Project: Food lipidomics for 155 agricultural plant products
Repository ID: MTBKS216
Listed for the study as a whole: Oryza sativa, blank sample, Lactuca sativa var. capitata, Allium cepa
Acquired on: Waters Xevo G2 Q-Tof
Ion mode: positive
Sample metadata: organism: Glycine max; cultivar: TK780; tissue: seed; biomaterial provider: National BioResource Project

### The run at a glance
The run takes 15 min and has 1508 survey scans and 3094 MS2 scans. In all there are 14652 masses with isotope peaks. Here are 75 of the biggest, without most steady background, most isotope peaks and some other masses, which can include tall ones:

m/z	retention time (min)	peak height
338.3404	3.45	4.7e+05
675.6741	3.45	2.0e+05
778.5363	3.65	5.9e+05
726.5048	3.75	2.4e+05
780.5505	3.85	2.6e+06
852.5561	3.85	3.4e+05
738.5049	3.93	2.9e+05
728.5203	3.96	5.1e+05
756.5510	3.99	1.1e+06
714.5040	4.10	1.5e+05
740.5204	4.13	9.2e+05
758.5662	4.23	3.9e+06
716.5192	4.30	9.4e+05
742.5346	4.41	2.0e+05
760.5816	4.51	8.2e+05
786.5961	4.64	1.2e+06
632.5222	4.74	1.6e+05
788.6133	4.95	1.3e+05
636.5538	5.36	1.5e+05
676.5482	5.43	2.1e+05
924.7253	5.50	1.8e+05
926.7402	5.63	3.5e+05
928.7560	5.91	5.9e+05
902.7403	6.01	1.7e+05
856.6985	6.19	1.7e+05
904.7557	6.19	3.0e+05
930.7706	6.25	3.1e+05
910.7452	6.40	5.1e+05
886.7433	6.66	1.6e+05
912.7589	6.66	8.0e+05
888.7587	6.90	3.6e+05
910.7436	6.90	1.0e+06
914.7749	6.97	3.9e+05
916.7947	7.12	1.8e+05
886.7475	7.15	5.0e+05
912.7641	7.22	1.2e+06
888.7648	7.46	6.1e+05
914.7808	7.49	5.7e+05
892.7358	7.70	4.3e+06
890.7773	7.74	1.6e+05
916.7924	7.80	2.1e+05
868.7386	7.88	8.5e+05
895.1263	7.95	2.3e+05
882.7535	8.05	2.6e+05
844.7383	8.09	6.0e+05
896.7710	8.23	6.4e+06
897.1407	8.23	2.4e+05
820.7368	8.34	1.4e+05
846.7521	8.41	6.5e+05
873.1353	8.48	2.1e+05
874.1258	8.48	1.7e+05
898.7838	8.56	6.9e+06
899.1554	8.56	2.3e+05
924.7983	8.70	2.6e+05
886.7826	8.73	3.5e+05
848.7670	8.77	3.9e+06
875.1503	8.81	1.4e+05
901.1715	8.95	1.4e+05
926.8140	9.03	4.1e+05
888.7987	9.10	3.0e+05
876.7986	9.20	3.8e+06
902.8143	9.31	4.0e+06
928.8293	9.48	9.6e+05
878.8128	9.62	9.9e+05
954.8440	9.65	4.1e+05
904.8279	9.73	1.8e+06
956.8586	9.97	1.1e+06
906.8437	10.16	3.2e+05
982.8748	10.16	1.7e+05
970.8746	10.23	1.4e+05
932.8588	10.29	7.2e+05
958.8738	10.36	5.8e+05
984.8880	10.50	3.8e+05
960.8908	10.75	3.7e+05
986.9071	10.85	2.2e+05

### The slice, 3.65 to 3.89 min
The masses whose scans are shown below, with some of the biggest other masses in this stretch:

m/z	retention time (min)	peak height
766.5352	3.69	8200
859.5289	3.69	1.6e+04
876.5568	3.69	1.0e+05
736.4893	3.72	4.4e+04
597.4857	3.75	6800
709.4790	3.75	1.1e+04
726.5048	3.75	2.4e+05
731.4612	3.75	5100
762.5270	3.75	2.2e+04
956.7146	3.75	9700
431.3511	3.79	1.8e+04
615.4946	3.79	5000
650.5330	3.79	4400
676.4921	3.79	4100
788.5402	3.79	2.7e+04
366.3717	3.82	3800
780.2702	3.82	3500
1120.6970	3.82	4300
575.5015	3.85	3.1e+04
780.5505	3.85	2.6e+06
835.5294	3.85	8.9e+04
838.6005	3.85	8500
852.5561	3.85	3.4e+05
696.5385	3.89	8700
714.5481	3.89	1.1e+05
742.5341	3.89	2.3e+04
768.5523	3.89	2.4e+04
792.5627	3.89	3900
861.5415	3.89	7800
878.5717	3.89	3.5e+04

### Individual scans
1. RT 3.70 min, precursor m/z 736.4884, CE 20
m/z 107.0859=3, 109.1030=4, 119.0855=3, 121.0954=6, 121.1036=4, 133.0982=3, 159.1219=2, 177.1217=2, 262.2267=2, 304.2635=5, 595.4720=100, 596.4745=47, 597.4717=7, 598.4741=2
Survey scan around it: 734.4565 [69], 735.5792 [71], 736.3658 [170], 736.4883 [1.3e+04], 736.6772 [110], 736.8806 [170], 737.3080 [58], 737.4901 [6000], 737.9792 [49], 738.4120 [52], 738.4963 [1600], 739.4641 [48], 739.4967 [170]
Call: PE 36:6, C41H70NO8P, [M+H]+; phosphatidylethanolamine by its class-specific fragments.
Assigned peaks:
595.4720 = C39H63O4+
304.2635 = C20H34NO+

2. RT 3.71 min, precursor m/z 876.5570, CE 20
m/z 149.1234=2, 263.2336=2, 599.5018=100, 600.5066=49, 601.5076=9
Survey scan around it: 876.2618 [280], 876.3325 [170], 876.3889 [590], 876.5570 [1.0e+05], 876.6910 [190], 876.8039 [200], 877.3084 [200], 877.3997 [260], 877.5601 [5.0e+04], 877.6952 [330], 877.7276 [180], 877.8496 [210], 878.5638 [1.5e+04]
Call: PI 36:4, C45H79O13P, [M+NH4]+; phosphatidylinositol by its class-specific fragments. Sum composition; the individual chains are not resolved.
Assigned peaks:
599.5018 = C39H67O4+

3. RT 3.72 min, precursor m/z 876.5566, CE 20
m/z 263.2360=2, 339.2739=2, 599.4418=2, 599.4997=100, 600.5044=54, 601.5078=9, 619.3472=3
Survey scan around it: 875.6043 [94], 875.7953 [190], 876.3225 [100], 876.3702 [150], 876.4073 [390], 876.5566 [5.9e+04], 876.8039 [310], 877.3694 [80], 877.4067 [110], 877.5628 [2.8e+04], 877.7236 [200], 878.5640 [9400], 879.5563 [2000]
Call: phosphatidylinositol; PI 36:4; C45H79O13P; [M+NH4]+. Sum composition; the individual chains are not resolved.
Assigned peaks:
599.4997 = C39H67O4+

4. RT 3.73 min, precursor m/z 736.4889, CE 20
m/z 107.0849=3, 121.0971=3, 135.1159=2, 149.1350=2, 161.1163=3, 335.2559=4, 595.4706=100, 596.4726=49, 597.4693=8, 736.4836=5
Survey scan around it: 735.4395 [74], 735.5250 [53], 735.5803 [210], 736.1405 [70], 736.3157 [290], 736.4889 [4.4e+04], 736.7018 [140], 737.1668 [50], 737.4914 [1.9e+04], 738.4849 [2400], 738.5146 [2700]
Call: Level 3: PE 36:6 | C41H70NO8P | [M+H]+.

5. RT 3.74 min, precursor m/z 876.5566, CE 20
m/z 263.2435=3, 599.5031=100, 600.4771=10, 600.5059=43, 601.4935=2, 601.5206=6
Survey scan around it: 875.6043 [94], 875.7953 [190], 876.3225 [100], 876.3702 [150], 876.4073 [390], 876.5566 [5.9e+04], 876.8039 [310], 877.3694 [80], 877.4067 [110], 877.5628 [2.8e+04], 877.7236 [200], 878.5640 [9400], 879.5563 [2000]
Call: PI 36:4, C45H79O13P, [M+NH4]+; phosphatidylinositol by its class-specific fragments.
Assigned peaks:
601.5206 = C39H69O4+
600.4771 = C34H67NO5P+
599.5031 = C39H67O4+

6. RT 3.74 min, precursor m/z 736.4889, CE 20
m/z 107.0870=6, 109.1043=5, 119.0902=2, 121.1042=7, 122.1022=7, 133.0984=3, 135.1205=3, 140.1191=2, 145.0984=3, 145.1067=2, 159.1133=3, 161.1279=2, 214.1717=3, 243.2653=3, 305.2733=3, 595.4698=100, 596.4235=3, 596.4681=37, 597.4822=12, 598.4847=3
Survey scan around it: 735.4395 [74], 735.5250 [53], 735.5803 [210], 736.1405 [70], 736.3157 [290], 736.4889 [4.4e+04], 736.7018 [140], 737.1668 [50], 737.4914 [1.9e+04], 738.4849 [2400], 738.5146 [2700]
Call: Level 3: PE 36:6 | C41H70NO8P | [M+H]+. Sum composition; the individual chains are not resolved.

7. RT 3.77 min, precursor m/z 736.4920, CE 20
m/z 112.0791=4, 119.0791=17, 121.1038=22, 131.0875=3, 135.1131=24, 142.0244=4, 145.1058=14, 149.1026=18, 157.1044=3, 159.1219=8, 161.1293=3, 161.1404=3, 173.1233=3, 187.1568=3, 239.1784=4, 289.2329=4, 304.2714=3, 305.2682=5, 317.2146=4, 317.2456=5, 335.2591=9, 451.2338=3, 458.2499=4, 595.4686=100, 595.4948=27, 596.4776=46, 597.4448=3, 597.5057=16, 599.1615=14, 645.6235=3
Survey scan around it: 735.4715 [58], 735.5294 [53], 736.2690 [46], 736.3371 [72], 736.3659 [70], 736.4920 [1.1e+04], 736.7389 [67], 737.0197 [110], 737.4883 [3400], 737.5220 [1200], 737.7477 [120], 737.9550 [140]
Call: phosphatidylethanolamine; PE 36:6; C41H70NO8P; [M+H]+. Only the total of carbons and double bonds is known.
Assigned peaks:
335.2591 = C21H35O3+
317.2456 = C21H33O2+
305.2682 = C17H37O4+

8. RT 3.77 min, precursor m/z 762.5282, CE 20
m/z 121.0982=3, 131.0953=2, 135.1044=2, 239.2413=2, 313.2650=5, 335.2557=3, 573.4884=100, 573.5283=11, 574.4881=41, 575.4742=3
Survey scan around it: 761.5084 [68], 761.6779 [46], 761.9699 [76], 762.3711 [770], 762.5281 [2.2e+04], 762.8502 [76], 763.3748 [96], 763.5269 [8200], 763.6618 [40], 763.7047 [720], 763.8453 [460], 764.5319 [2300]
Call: [M+NH4]+ of PG 34:3, C40H73O10P (rule-based lipid annotation). Only the total of carbons and double bonds is known.
Assigned peaks:
573.4884 = C37H65O4+

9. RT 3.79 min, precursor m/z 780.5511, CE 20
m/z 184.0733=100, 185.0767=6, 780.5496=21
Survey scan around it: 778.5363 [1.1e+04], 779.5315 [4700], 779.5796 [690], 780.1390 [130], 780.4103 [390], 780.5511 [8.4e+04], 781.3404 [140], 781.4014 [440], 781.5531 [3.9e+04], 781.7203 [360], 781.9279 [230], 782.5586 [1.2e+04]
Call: Likely formula C44H78NO8P ([M+H]+, ion C44H79NO8P+).
Assigned peaks:
780.5496 = precursor
184.0733 = C5H15NO4P+

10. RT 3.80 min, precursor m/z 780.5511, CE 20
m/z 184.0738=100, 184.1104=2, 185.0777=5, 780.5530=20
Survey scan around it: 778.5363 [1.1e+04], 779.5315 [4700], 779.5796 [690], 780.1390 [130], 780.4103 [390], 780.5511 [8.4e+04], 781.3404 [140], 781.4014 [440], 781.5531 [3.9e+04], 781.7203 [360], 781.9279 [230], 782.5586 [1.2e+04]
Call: Likely formula C44H78NO8P ([M+H]+, ion C44H79NO8P+).
Assigned peaks:
780.5530 = precursor
184.0738 = C5H15NO4P+

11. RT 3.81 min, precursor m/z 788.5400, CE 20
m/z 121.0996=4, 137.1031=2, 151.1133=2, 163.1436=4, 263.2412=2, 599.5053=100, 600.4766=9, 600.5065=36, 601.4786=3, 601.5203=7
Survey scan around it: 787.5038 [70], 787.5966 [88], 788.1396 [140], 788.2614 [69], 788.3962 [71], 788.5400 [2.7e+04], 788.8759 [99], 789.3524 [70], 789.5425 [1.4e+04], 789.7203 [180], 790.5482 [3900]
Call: Level 3: PG 36:4 | C42H75O10P | [M+NH4]+.
Assigned peaks:
601.5203 = C39H69O4+
600.4766 = C34H67NO5P+
599.5053 = C39H67O4+

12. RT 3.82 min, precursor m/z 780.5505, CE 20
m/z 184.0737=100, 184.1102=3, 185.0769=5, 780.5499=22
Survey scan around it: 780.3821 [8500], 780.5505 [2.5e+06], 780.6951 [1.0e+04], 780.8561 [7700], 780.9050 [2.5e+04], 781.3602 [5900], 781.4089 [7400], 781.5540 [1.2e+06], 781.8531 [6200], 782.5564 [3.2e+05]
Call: phosphatidylcholine; PC 36:5; C44H78NO8P; [M+H]+.
Assigned peaks:
780.5499 = precursor
184.0737 = C5H15NO4P+

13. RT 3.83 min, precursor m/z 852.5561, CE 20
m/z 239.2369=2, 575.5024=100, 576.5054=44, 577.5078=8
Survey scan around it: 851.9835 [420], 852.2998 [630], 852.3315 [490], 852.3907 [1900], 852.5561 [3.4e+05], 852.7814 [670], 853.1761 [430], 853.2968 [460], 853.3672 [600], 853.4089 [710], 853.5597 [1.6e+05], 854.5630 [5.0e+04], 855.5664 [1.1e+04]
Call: Level 3: PI 34:2 | C43H79O13P | [M+NH4]+.
Assigned peaks:
575.5024 = C37H67O4+

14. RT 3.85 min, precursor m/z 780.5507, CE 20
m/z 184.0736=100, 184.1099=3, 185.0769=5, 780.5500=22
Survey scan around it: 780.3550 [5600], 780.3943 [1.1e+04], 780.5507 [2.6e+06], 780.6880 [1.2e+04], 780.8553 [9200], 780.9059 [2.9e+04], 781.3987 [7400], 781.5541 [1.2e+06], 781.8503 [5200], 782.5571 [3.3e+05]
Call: Likely formula C44H78NO8P ([M+H]+, ion C44H79NO8P+).
Assigned peaks:
780.5500 = precursor
184.0736 = C5H15NO4P+

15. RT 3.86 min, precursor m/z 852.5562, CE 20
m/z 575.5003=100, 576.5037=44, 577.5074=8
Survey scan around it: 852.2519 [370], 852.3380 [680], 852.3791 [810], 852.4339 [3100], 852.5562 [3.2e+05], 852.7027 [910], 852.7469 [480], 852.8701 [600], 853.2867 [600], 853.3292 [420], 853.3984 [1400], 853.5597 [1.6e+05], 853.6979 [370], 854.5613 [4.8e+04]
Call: [M+NH4]+ of PI 34:2, C43H79O13P (rule-based lipid annotation).
Assigned peaks:
575.5003 = C37H67O4+

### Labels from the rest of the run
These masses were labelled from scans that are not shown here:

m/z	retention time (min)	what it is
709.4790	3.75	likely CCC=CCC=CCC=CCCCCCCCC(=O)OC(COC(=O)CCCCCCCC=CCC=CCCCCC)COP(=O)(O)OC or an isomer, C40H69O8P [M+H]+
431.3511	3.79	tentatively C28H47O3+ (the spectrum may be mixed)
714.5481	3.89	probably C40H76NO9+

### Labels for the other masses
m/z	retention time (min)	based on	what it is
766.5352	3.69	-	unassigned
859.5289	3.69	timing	probably [M+H]+ of the molecule that gives 876.5568 (PI 36:4)
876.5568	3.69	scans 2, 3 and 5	PI 36:4, C45H79O13P [M+NH4]+
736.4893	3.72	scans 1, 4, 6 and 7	PE 36:6, C41H70NO8P [M+H]+
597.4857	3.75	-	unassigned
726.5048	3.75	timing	probably [M+NH4]+ of the molecule that gives 709.4790 (C40H69O8P)
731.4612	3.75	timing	probably [M+Na]+ of the molecule that gives 709.4790 (C40H69O8P)
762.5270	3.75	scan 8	PG 34:3 or its isomer BMP, C40H73O10P [M+NH4]+
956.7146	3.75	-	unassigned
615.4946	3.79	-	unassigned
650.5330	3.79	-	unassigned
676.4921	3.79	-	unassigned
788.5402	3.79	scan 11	PG 36:4 or its isomer BMP, C42H75O10P [M+NH4]+
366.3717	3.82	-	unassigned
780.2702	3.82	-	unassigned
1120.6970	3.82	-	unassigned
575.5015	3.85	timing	probably an in-source fragment of the molecule that gives 852.5561 (PI 34:2)
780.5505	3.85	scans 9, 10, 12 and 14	PC 36:5, C44H78NO8P [M+H]+
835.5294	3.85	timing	probably [M+H]+ of the molecule that gives 852.5561 (PI 34:2)
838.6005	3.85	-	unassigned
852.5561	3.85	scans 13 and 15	PI 34:2, C43H79O13P [M+NH4]+
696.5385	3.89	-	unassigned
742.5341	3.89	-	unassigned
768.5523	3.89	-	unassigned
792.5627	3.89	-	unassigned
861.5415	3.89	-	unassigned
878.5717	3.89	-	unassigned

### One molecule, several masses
- At 3.69 min, 2 masses probably come from one molecule, PI 36:4 (C45H79O13P): 876.5568 [M+NH4]+ and 859.5289 [M+H]+.
- At 3.75 min, 3 masses probably come from one molecule, likely CCC=CCC=CCC=CCCCCCCCC(=O)OC(COC(=O)CCCCCCCC=CCC=CCCCCC)COP(=O)(O)OC or an isomer (C40H69O8P): 709.4790 [M+H]+, 731.4612 [M+Na]+ and 726.5048 [M+NH4]+.
- At 3.85 min, 3 masses probably come from one molecule, PI 34:2 (C43H79O13P): 852.5561 [M+NH4]+, 835.5294 [M+H]+ and 575.5015 fragment.